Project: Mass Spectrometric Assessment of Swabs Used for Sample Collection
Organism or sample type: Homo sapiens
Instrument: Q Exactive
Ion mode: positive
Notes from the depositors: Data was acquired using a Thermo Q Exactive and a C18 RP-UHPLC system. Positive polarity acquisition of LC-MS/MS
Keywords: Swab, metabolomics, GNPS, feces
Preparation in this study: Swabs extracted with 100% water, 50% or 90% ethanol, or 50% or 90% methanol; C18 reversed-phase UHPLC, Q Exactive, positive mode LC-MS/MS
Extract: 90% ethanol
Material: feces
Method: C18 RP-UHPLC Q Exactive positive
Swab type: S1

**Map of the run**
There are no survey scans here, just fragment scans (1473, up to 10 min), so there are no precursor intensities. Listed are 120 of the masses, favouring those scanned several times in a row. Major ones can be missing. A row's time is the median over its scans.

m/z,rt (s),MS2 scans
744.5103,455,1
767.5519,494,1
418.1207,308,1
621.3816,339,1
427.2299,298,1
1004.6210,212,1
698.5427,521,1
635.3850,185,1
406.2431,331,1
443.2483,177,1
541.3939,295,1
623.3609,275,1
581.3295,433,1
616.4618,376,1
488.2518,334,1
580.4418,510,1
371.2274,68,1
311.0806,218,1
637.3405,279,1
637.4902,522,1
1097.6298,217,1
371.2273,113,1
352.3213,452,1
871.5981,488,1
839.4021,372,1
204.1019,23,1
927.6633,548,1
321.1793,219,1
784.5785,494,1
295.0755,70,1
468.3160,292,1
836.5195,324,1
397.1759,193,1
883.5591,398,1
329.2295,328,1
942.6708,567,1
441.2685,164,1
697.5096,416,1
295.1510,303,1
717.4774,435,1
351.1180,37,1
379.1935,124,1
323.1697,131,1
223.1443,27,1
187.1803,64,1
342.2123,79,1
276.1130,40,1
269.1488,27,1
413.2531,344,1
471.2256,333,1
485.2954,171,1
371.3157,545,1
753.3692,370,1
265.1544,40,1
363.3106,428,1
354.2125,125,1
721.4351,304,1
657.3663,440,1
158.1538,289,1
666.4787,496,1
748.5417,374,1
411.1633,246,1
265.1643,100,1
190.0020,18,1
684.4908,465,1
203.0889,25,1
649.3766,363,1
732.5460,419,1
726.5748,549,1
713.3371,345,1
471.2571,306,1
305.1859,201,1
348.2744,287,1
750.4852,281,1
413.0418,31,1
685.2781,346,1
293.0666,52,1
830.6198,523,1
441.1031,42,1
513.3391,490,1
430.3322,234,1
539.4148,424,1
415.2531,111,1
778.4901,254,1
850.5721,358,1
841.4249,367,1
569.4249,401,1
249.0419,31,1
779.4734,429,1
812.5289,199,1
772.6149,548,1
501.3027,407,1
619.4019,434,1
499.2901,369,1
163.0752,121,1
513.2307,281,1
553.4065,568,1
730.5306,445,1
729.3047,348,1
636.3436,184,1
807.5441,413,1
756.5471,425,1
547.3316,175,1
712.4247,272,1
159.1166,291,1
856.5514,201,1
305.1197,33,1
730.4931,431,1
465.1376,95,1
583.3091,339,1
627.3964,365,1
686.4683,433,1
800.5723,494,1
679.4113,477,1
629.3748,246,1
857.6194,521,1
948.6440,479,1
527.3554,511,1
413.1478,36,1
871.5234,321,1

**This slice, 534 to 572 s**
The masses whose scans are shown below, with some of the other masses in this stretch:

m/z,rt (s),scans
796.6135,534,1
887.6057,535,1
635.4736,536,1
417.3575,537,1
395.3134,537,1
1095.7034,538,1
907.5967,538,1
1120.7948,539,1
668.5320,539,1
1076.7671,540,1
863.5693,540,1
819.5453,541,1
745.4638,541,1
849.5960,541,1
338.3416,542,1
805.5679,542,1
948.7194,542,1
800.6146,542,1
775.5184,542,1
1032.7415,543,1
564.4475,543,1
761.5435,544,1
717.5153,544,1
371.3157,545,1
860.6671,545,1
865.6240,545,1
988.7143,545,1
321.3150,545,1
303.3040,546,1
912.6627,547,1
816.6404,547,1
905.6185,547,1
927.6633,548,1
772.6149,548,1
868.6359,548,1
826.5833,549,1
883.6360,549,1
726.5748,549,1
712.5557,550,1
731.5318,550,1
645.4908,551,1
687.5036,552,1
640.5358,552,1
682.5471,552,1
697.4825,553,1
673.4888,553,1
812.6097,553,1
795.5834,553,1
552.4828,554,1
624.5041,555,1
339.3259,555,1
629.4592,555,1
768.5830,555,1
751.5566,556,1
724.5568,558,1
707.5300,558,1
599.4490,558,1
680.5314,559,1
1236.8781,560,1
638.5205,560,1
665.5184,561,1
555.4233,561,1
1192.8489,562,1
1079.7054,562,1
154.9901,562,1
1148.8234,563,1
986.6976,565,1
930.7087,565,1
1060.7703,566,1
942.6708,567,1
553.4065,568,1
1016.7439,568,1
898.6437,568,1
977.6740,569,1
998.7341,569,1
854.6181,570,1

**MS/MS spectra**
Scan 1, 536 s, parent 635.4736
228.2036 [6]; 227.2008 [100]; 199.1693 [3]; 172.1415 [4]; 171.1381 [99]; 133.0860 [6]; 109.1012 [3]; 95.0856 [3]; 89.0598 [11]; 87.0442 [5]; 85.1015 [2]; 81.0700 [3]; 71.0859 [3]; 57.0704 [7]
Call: Ion formula probably C34H67O10+. Estimated probability 0.61.
Possible structures for C34H66O10 [M+H]+ (probability):
  CCCCCCCCCCCC(=O)OCCOCCOCCOCCOCCOCCOCCOC(=O)CCCCCCC (0.44)
  none of these (0.56)
Fragment ions:
  57.0704 C4H9+
  87.0442 C4H7O2+
  171.1381 C10H19O2+
  227.2008 C14H27O2+

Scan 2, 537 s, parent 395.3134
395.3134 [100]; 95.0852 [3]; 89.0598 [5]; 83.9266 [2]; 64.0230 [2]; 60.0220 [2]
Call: Tentatively 2-(2-hydroxyethoxy)ethyl octadecanoate, CCCCCCCCCCCCCCCCCC(=O)OCCOCCO or a related isomer (C22H44O4, [M+Na]+). Estimated probability 0.52.
Fragment ions:
  95.0852 C7H11+
  395.3134 C22H44NaO4+ (precursor)

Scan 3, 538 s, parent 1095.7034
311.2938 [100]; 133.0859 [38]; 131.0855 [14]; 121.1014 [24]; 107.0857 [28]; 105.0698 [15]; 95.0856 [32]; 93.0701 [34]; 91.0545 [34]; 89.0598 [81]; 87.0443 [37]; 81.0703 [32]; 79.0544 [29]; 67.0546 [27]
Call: By mass alone: 131.0855 C10H11+, 121.1014 C9H13+, 107.0857 C8H11+, 105.0698 C8H9+, 95.0856 C7H11+, 93.0701 C7H9+, 91.0545 C7H7+, 89.0598 C4H9O2+, 87.0443 C4H7O2+, 81.0703 C6H9+, 79.0544 C6H7+, 67.0546 C5H7+.

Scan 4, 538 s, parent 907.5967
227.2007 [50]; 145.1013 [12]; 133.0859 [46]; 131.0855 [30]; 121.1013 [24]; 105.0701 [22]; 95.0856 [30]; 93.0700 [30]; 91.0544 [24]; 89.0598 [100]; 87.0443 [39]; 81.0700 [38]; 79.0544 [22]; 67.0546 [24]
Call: By mass alone: 145.1013 C11H13+, 131.0855 C10H11+, 121.1013 C9H13+, 105.0701 C8H9+, 95.0856 C7H11+, 93.0700 C7H9+, 91.0544 C7H7+, 89.0598 C4H9O2+, 87.0443 C4H7O2+, 81.0700 C6H9+, 79.0544 C6H7+, 67.0546 C5H7+.

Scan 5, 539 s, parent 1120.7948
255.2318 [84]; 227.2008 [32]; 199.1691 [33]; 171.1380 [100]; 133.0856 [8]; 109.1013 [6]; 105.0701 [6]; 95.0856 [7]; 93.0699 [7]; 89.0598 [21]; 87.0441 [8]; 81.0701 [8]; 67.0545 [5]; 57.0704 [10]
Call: By mass alone: 171.1380 C10H19O2+, 109.1013 C8H13+, 105.0701 C8H9+, 95.0856 C7H11+, 93.0699 C7H9+, 89.0598 C4H9O2+, 87.0441 C4H7O2+, 81.0701 C6H9+, 67.0545 C5H7+, 57.0704 C4H9+.

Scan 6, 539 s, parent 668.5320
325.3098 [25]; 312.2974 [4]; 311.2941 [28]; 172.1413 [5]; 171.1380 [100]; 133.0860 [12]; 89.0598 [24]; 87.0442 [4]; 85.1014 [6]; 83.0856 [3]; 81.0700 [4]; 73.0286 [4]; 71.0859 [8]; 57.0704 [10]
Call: By mass alone: 171.1380 C10H19O2+, 89.0598 C4H9O2+, 85.1014 C6H13+, 71.0859 C5H11+, 57.0704 C4H9+.

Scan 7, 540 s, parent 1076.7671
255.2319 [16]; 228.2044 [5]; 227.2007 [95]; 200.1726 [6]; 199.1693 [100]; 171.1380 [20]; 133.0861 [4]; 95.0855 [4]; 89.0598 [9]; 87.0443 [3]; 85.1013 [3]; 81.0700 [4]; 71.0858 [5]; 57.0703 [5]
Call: By mass alone: 171.1380 C10H19O2+, 89.0598 C4H9O2+.

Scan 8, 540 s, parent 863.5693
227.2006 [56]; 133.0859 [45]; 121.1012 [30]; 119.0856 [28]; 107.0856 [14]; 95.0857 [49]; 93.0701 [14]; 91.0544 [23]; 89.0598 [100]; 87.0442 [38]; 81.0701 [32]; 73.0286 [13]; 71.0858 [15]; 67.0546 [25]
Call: By mass alone: 121.1012 C9H13+, 119.0856 C9H11+, 107.0856 C8H11+, 95.0857 C7H11+, 93.0701 C7H9+, 91.0544 C7H7+, 89.0598 C4H9O2+, 87.0442 C4H7O2+, 81.0701 C6H9+, 73.0286 C3H5O2+, 71.0858 C5H11+, 67.0546 C5H7+.

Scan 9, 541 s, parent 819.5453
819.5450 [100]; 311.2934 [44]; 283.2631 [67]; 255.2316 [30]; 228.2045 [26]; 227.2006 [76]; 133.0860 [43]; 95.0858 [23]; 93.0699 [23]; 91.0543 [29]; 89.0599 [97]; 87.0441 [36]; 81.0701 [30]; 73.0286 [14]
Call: By mass alone: 95.0858 C7H11+, 93.0699 C7H9+, 91.0543 C7H7+, 89.0599 C4H9O2+, 87.0441 C4H7O2+, 81.0701 C6H9+, 73.0286 C3H5O2+.

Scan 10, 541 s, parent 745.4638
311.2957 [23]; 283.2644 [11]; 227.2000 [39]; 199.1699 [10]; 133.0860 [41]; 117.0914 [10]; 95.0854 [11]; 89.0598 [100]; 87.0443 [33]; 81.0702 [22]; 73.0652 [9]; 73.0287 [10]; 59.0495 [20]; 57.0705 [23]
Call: Ranked ion formulas (unconfirmed): C39H70O11P+, score 0.43. By mass alone: 117.0914 C6H13O2+, 95.0854 C7H11+, 89.0598 C4H9O2+, 87.0443 C4H7O2+, 81.0702 C6H9+, 73.0652 C4H9O+, 73.0287 C3H5O2+, 59.0495 C3H7O+, 57.0705 C4H9+.

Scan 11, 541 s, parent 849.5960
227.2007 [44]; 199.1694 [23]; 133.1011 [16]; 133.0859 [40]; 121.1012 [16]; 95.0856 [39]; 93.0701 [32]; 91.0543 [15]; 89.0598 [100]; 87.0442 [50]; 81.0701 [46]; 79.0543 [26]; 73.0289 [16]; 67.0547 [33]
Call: By mass alone: 121.1012 C9H13+, 95.0856 C7H11+, 93.0701 C7H9+, 91.0543 C7H7+, 89.0598 C4H9O2+, 87.0442 C4H7O2+, 81.0701 C6H9+, 79.0543 C6H7+, 73.0289 C3H5O2+, 67.0547 C5H7+.

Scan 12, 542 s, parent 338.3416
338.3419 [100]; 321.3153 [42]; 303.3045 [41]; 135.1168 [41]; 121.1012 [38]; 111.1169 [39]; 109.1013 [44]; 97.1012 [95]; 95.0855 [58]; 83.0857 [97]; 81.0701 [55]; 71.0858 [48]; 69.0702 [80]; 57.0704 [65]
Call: C22H44NO+; most likely C22H43NO as [M+H]+. No structure assigned. Estimated probability 0.95. Likely class: Fatty Acyls.
Fragment ions:
  57.0704 C4H9+
  69.0702 C5H9+
  71.0858 C5H11+
  81.0701 C6H9+
  83.0857 C6H11+
  95.0855 C7H11+
  97.1012 C7H13+
  109.1013 C8H13+
  111.1169 C8H15+
  121.1012 C9H13+
  135.1168 C10H15+
  303.3045 C22H39+ (loss of H2O + NH3)
  321.3153 C22H41O+ (loss of NH3)
  338.3419 C22H44NO+ (precursor)

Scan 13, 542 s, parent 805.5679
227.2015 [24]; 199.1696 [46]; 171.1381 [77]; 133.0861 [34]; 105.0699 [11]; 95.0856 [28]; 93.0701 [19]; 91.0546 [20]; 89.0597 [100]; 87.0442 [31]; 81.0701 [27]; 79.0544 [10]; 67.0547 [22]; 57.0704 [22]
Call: By mass alone: 171.1381 C10H19O2+, 105.0699 C8H9+, 95.0856 C7H11+, 93.0701 C7H9+, 91.0546 C7H7+, 89.0597 C4H9O2+, 87.0442 C4H7O2+, 81.0701 C6H9+, 79.0544 C6H7+, 67.0547 C5H7+, 57.0704 C4H9+.

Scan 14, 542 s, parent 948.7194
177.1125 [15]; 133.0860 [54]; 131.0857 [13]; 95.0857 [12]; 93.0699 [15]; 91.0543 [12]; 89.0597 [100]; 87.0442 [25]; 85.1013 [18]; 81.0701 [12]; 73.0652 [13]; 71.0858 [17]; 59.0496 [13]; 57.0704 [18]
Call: C48H102NO16+; most likely C48H98O16 as [M+NH4]+. No structure assigned. This scan alone may not settle the call. Estimated probability 0.74.
Possible structures for C48H98O16 [M+NH4]+ (probability):
  CCCCCCCCCCCCCCCCCCOCCOCCOCCOCCOCCOCCOCCOCCOCCOCCOCCOCCOCCOCCOCCO (0.35)
  none of these (0.65)
Fragment ions:
  57.0704 C4H9+
  59.0496 C3H7O+
  71.0858 C5H11+
  73.0652 C4H9O+
  81.0701 C6H9+
  85.1013 C6H13+
  87.0442 C4H7O2+
  89.0597 C4H9O2+
  91.0543 C7H7+
  93.0699 C7H9+
  95.0857 C7H11+
  131.0857 C10H11+

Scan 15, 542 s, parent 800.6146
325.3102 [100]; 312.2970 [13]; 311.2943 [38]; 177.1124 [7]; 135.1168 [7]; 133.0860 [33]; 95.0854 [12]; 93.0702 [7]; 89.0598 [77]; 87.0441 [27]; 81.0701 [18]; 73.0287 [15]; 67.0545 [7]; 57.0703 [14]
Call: By mass alone: 135.1168 C10H15+, 95.0854 C7H11+, 93.0702 C7H9+, 89.0598 C4H9O2+, 87.0441 C4H7O2+, 81.0701 C6H9+, 73.0287 C3H5O2+, 67.0545 C5H7+, 57.0703 C4H9+.

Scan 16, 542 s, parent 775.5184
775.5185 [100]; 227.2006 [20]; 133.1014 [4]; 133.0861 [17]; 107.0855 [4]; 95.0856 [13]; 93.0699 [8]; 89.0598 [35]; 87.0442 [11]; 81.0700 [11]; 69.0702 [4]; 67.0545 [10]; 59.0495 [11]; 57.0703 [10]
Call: By mass alone: 107.0855 C8H11+, 95.0856 C7H11+, 93.0699 C7H9+, 89.0598 C4H9O2+, 87.0442 C4H7O2+, 81.0700 C6H9+, 69.0702 C5H9+, 67.0545 C5H7+, 59.0495 C3H7O+, 57.0703 C4H9+.

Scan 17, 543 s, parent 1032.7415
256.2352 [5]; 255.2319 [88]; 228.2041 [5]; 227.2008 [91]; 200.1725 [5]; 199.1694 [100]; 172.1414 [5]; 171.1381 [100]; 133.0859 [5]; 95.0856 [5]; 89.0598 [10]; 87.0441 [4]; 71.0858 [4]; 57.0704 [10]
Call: By mass alone: 171.1381 C10H19O2+, 95.0856 C7H11+, 89.0598 C4H9O2+, 57.0704 C4H9+.

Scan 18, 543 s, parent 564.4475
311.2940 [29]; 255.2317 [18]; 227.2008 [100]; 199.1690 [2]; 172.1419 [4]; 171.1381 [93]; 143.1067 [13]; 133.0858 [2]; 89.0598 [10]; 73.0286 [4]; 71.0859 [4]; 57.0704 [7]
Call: Tentatively CCCCCCCCCCCC(=O)OCCOCCOCCOCCOCCOC(=O)CCCCCCC or a related isomer (C30H58O8, [M+NH4]+). Estimated probability 0.51.
Possible structures for C30H58O8 [M+NH4]+ (probability):
  CCCCCCCCCCCC(=O)OCCOCCOCCOCCOCCOC(=O)CCCCCCC (0.40)
  CCCCCCCCCCCC(=O)OCCOCCOCCOCCOCCOC(=O)C(CC)CCCC (0.13)
  CCCCCCCCCCCCCC(=O)OCCOCCOCCOCCOCCOC(=O)CCCCC (in silico) (0.04)
  none of these (0.43)
Fragment ions:
  57.0704 C4H9+
  143.1067 C8H15O2+
  171.1381 C10H19O2+
  227.2008 C14H27O2+
  255.2317 C16H31O2+
  311.2940 C20H39O2+

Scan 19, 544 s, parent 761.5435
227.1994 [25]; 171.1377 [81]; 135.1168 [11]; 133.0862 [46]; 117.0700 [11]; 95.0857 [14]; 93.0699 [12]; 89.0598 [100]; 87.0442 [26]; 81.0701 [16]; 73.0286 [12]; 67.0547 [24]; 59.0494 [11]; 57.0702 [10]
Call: By mass alone: 171.1377 C10H19O2+, 135.1168 C10H15+, 117.0700 C9H9+, 95.0857 C7H11+, 93.0699 C7H9+, 89.0598 C4H9O2+, 87.0442 C4H7O2+, 81.0701 C6H9+, 73.0286 C3H5O2+, 67.0547 C5H7+, 59.0494 C3H7O+, 57.0702 C4H9+.

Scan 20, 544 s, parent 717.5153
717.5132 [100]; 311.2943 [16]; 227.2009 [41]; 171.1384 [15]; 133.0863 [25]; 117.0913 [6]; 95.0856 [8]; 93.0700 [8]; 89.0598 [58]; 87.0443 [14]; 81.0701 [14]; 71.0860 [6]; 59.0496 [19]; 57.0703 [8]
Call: Ranked ion formulas (unconfirmed): C39H73O11+, score 0.27. By mass alone: 171.1384 C10H19O2+, 117.0913 C6H13O2+, 95.0856 C7H11+, 93.0700 C7H9+, 89.0598 C4H9O2+, 87.0443 C4H7O2+, 81.0701 C6H9+, 71.0860 C5H11+, 59.0496 C3H7O+, 57.0703 C4H9+.

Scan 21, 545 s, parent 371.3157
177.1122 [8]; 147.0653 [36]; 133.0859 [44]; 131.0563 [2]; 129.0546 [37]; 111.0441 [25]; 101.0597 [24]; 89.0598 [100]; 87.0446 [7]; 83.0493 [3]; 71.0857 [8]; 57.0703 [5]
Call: [M+H]+ of C22H42O4, probably Di(2-ethylhexyl) adipate, CCCCC(CC)COC(=O)CCCCC(=O)OCC(CC)CCCC. Estimated probability 0.85. Likely class: Fatty Acyls.
Possible structures for C22H42O4 [M+H]+ (probability):
  Di(2-ethylhexyl) adipate, CCCCC(CC)COC(=O)CCCCC(=O)OCC(CC)CCCC (0.85)
  none of these (0.15)
Fragment ions:
  57.0703 C4H9+
  71.0857 C5H11+
  87.0446 C4H7O2+
  101.0597 C5H9O2+
  111.0441 C6H7O2+
  129.0546 C6H9O3+
  147.0653 C6H11O4+

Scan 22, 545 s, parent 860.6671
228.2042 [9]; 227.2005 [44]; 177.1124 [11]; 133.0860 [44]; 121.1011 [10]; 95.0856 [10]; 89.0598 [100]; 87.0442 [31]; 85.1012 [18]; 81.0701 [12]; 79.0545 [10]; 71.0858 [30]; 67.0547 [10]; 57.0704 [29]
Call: Tentatively CCCCCCCCCCCCCCCCCCOCCOCCOCCOCCOCCOCCOCCOCCOCCOCCOCCOCCOCCO or a related isomer (C44H90O14, [M+NH4]+). Estimated probability 0.51. Likely class: Organooxygen compounds.
Fragment ions:
  57.0704 C4H9+
  67.0547 C5H7+
  71.0858 C5H11+
  79.0545 C6H7+
  81.0701 C6H9+
  85.1012 C6H13+
  87.0442 C4H7O2+
  89.0598 C4H9O2+
  95.0856 C7H11+
  121.1011 C9H13+
  227.2005 C14H27O2+

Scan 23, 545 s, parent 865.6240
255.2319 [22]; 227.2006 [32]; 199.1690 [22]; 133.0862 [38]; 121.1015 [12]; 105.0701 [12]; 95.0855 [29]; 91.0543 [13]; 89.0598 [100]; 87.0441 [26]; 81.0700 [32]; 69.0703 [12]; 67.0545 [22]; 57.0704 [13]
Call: Elutes with scan 22, and the two masses fit one molecule, C44H90O14, as [M+NH4]+ there and [M+Na]+ here. That would make the ion C44H90NaO14+.
Fragment ions:
  57.0704 C4H9+
  67.0545 C5H7+
  69.0703 C5H9+
  81.0700 C6H9+
  87.0441 C4H7O2+
  89.0598 C4H9O2+
  91.0543 C7H7+
  95.0855 C7H11+
  105.0701 C8H9+
  121.1015 C9H13+
  199.1690 C12H23O2+
  227.2006 C14H27O2+
  255.2319 C16H31O2+

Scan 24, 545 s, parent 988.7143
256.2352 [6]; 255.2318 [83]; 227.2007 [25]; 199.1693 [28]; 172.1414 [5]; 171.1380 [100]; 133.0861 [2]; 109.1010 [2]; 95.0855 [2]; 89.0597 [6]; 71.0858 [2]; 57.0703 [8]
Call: Ion formula probably C50H102NO17+. Estimated probability 0.68.
Possible structures for C50H98O17 [M+NH4]+ (probability):
  CCCCCCCCCCCCCC(=O)OCCOCCOCCOCCOCCOCCOCCOCCOCCOCCOCCOCCOCCOCCOC(=O)CCCCCCC (in silico) (0.17)
  none of these (0.83)
Fragment ions:
  57.0703 C4H9+
  89.0597 C4H9O2+
  171.1380 C10H19O2+
  199.1693 C12H23O2+
  227.2007 C14H27O2+
  255.2318 C16H31O2+

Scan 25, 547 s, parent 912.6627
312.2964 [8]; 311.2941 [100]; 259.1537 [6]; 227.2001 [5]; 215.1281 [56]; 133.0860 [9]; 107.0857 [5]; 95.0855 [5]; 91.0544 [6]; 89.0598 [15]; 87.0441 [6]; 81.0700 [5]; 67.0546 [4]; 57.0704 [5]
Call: By mass alone: 91.0544 C7H7+, 89.0598 C4H9O2+, 87.0441 C4H7O2+, 81.0700 C6H9+.

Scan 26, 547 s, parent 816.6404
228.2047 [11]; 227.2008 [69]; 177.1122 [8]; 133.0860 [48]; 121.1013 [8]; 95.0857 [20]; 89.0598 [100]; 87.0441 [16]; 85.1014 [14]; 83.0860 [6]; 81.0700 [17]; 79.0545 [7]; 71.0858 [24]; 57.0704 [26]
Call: C42H90NO13+; most likely C42H86O13 as [M+NH4]+. No structure assigned. Estimated probability 0.75.
Possible structures for C42H86O13 [M+NH4]+ (probability):
  CCCCCCCCCCCCCCCCCCOCCOCCOCCOCCOCCOCCOCCOCCOCCOCCOCCOCCO (0.17)
  none of these (0.83)
Fragment ions:
  57.0704 C4H9+
  71.0858 C5H11+
  79.0545 C6H7+
  81.0700 C6H9+
  83.0860 C6H11+
  85.1014 C6H13+
  87.0441 C4H7O2+
  89.0598 C4H9O2+
  95.0857 C7H11+
  121.1013 C9H13+
  227.2008 C14H27O2+

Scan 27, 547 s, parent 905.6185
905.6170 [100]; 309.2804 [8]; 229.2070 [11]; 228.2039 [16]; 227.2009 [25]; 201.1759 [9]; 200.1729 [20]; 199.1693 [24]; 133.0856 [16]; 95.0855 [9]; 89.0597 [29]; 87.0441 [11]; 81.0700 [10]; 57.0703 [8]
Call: C46H90NaO15+; most likely C46H90O15 as [M+Na]+. No structure assigned. Another ion of the same compound would help confirm this. Estimated probability 0.88.
Fragment ions:
  57.0703 C4H9+
  81.0700 C6H9+
  87.0441 C4H7O2+
  89.0597 C4H9O2+
  95.0855 C7H11+
  199.1693 C12H23O2+
  227.2009 C14H27O2+
  905.6170 C46H90NaO15+ (precursor)

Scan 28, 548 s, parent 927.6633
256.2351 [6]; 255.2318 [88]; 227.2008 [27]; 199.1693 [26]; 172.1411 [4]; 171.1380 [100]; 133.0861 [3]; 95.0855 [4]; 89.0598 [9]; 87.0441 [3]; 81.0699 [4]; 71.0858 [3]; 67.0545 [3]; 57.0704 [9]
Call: By mass alone: 171.1380 C10H19O2+, 89.0598 C4H9O2+, 57.0704 C4H9+.

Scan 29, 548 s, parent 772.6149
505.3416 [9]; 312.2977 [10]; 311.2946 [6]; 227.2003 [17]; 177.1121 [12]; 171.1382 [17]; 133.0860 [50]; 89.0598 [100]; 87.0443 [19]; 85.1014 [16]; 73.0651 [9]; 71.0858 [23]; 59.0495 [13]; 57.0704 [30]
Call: Tentatively CCCCCCCCCCCCCCCCCCOCCOCCOCCOCCOCCOCCOCCOCCOCCOCCOCCO or a related isomer (C40H82O12, [M+NH4]+). Estimated probability 0.56. Likely class: Organooxygen compounds.
Fragment ions:
  57.0704 C4H9+
  59.0495 C3H7O+
  71.0858 C5H11+
  73.0651 C4H9O+
  85.1014 C6H13+
  87.0443 C4H7O2+
  89.0598 C4H9O2+
  171.1382 C10H19O2+
  227.2003 C14H27O2+
  311.2946 C20H39O2+

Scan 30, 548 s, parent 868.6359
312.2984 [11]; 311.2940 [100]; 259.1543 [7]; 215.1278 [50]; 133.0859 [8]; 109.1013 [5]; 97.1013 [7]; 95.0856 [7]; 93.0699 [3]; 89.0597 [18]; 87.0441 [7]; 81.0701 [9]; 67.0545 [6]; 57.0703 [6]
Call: By mass alone: 109.1013 C8H13+, 97.1013 C7H13+, 95.0856 C7H11+, 89.0597 C4H9O2+, 87.0441 C4H7O2+, 81.0701 C6H9+, 67.0545 C5H7+, 57.0703 C4H9+.

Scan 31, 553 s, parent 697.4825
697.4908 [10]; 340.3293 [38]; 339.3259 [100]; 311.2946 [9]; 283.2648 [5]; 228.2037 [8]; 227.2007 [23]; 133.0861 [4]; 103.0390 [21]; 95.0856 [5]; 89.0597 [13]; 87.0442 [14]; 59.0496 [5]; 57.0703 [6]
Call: By mass alone: 103.0390 C4H7O3+, 89.0597 C4H9O2+, 87.0442 C4H7O2+, 59.0496 C3H7O+, 57.0703 C4H9+.

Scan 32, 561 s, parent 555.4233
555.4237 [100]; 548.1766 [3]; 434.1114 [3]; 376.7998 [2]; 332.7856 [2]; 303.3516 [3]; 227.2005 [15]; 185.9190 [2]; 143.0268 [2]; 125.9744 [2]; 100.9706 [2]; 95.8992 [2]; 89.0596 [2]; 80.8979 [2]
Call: Ion formula probably C30H60NaO7+. This scan alone may not settle the call.

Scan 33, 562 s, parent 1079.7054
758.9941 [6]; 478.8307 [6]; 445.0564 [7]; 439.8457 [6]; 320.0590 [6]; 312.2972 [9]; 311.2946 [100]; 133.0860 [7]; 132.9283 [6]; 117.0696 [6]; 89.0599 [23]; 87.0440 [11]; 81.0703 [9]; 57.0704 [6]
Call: By mass alone: 117.0696 C9H9+, 89.0599 C4H9O2+, 87.0440 C4H7O2+, 81.0703 C6H9+, 57.0704 C4H9+.

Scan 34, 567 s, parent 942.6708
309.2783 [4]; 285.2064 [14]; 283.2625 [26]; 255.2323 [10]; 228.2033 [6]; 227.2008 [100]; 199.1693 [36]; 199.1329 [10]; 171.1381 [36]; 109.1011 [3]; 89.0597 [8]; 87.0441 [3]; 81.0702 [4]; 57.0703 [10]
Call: By mass alone: 171.1381 C10H19O2+, 89.0597 C4H9O2+, 57.0703 C4H9+.

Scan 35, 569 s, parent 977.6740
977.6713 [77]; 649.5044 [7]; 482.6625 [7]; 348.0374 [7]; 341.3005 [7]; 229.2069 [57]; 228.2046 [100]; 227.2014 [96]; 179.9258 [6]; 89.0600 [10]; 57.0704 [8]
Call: Ion formula probably C50H98NaO16+.

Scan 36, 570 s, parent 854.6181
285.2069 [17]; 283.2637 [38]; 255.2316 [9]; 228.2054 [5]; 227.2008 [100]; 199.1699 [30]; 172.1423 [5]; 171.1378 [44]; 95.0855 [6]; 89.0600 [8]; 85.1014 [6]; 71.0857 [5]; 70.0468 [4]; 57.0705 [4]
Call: Ion formula probably C44H88NO14+. Estimated probability 0.68.
Fragment ions:
  57.0705 C4H9+
  71.0857 C5H11+
  85.1014 C6H13+
  89.0600 C4H9O2+
  95.0855 C7H11+
  171.1378 C10H19O2+
  199.1699 C12H23O2+
  227.2008 C14H27O2+
  255.2316 C16H31O2+
  283.2637 C18H35O2+
  285.2069 C16H29O4+

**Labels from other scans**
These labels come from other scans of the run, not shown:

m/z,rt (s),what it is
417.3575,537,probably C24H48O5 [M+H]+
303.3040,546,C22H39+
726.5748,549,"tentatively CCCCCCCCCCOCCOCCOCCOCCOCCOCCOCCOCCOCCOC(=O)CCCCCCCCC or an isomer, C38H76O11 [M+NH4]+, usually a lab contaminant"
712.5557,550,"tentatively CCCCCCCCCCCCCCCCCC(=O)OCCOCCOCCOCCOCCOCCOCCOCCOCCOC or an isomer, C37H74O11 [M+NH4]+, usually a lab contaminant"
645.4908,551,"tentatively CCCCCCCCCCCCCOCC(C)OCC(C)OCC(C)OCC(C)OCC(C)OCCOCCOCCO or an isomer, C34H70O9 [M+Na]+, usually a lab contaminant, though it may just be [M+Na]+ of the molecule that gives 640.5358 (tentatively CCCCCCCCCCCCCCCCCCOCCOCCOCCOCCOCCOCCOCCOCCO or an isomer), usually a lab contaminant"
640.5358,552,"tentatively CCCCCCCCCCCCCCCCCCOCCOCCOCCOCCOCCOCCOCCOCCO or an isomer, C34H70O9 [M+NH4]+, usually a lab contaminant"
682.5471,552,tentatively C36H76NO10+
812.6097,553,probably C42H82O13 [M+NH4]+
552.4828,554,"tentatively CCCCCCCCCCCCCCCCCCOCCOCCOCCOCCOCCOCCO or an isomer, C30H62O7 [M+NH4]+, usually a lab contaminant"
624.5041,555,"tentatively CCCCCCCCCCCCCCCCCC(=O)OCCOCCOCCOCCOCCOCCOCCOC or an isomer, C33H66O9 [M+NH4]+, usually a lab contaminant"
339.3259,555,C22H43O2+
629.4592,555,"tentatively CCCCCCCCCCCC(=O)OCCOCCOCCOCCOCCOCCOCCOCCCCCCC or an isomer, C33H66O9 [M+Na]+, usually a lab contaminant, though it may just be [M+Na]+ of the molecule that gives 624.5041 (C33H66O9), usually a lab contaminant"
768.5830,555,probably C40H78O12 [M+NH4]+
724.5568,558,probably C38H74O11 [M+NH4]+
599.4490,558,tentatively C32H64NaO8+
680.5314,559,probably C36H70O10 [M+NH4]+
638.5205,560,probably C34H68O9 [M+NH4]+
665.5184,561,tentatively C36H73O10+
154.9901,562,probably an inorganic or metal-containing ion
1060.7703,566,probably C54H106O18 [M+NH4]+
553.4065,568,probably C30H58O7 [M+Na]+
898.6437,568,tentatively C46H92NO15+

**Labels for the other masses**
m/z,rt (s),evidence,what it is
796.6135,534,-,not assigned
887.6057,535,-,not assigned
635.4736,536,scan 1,tentatively C34H67O10+
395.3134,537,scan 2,"tentatively 2-(2-hydroxyethoxy)ethyl octadecanoate or an isomer, C22H44O4 [M+Na]+, usually a lab contaminant"
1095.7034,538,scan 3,not assigned
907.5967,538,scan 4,not assigned
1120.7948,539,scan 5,not assigned
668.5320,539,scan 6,not assigned
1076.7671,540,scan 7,not assigned
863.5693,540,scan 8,not assigned
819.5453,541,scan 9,not assigned
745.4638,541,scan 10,not assigned
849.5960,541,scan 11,not assigned
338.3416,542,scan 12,probably C22H43NO [M+H]+
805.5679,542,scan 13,not assigned
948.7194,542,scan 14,probably C48H98O16 [M+NH4]+
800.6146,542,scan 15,not assigned
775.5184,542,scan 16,not assigned
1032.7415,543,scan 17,not assigned
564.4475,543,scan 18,"tentatively CCCCCCCCCCCC(=O)OCCOCCOCCOCCOCCOC(=O)CCCCCCC or an isomer, C30H58O8 [M+NH4]+, usually a lab contaminant"
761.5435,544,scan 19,not assigned
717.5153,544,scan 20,not assigned
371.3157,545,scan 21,"likely Di(2-ethylhexyl) adipate, C22H42O4 [M+H]+, usually a lab contaminant"
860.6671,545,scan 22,"tentatively CCCCCCCCCCCCCCCCCCOCCOCCOCCOCCOCCOCCOCCOCCOCCOCCOCCOCCOCCO or an isomer, C44H90O14 [M+NH4]+, usually a lab contaminant"
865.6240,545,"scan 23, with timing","probably [M+Na]+ of the molecule that gives 860.6671 (C44H90O14), usually a lab contaminant"
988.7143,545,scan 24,tentatively C50H102NO17+
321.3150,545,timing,probably [M+H-NH3]+ of the molecule that gives 338.3416 (C22H43NO)
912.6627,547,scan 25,not assigned
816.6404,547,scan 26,probably C42H86O13 [M+NH4]+
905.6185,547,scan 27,probably C46H90O15 [M+Na]+
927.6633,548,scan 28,not assigned
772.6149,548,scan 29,"tentatively CCCCCCCCCCCCCCCCCCOCCOCCOCCOCCOCCOCCOCCOCCOCCOCCOCCO or an isomer, C40H82O12 [M+NH4]+, usually a lab contaminant"
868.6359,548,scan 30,not assigned
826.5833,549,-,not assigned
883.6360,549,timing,probably [M+H]+ of the molecule that gives 905.6185 (C46H90O15)
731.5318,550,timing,"probably [M+Na]+ of the molecule that gives 726.5748 (C38H76O11), usually a lab contaminant"
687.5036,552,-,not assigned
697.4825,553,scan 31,not assigned
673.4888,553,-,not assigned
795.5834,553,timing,probably [M+H]+ of the molecule that gives 812.6097 (C42H82O13)
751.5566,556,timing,probably [M+H]+ of the molecule that gives 768.5830 (C40H78O12)
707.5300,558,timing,probably [M+H]+ of the molecule that gives 724.5568 (C38H74O11)
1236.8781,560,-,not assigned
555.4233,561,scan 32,tentatively C30H60NaO7+
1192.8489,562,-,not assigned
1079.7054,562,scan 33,not assigned
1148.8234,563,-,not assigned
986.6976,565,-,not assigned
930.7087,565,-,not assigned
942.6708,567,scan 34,not assigned
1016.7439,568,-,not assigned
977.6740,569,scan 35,tentatively C50H98NaO16+
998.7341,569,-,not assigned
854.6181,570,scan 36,tentatively C44H88NO14+

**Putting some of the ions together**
- At 542 s, 2 masses probably come from one molecule, C22H43NO: 338.3416 [M+H]+ and 321.3150 [M+H-NH3]+.
- At 545 s, 2 masses probably come from one molecule, tentatively CCCCCCCCCCCCCCCCCCOCCOCCOCCOCCOCCOCCOCCOCCOCCOCCOCCOCCOCCO or an isomer (C44H90O14), usually a lab contaminant: 860.6671 [M+NH4]+ and 865.6240 [M+Na]+.
- At 547 s, 2 masses probably come from one molecule, C46H90O15: 905.6185 [M+Na]+ and 883.6360 [M+H]+.
- At 549 s, 2 masses probably come from one molecule, tentatively CCCCCCCCCCOCCOCCOCCOCCOCCOCCOCCOCCOCCOC(=O)CCCCCCCCC or an isomer (C38H76O11), usually a lab contaminant: 726.5748 [M+NH4]+ and 731.5318 [M+Na]+.
- At 553 s, 2 masses probably come from one molecule, C42H82O13: 812.6097 [M+NH4]+ and 795.5834 [M+H]+.
- At 555 s, 2 masses probably come from one molecule, C40H78O12: 768.5830 [M+NH4]+ and 751.5566 [M+H]+.
- At 558 s, 2 masses probably come from one molecule, C38H74O11: 724.5568 [M+NH4]+ and 707.5300 [M+H]+.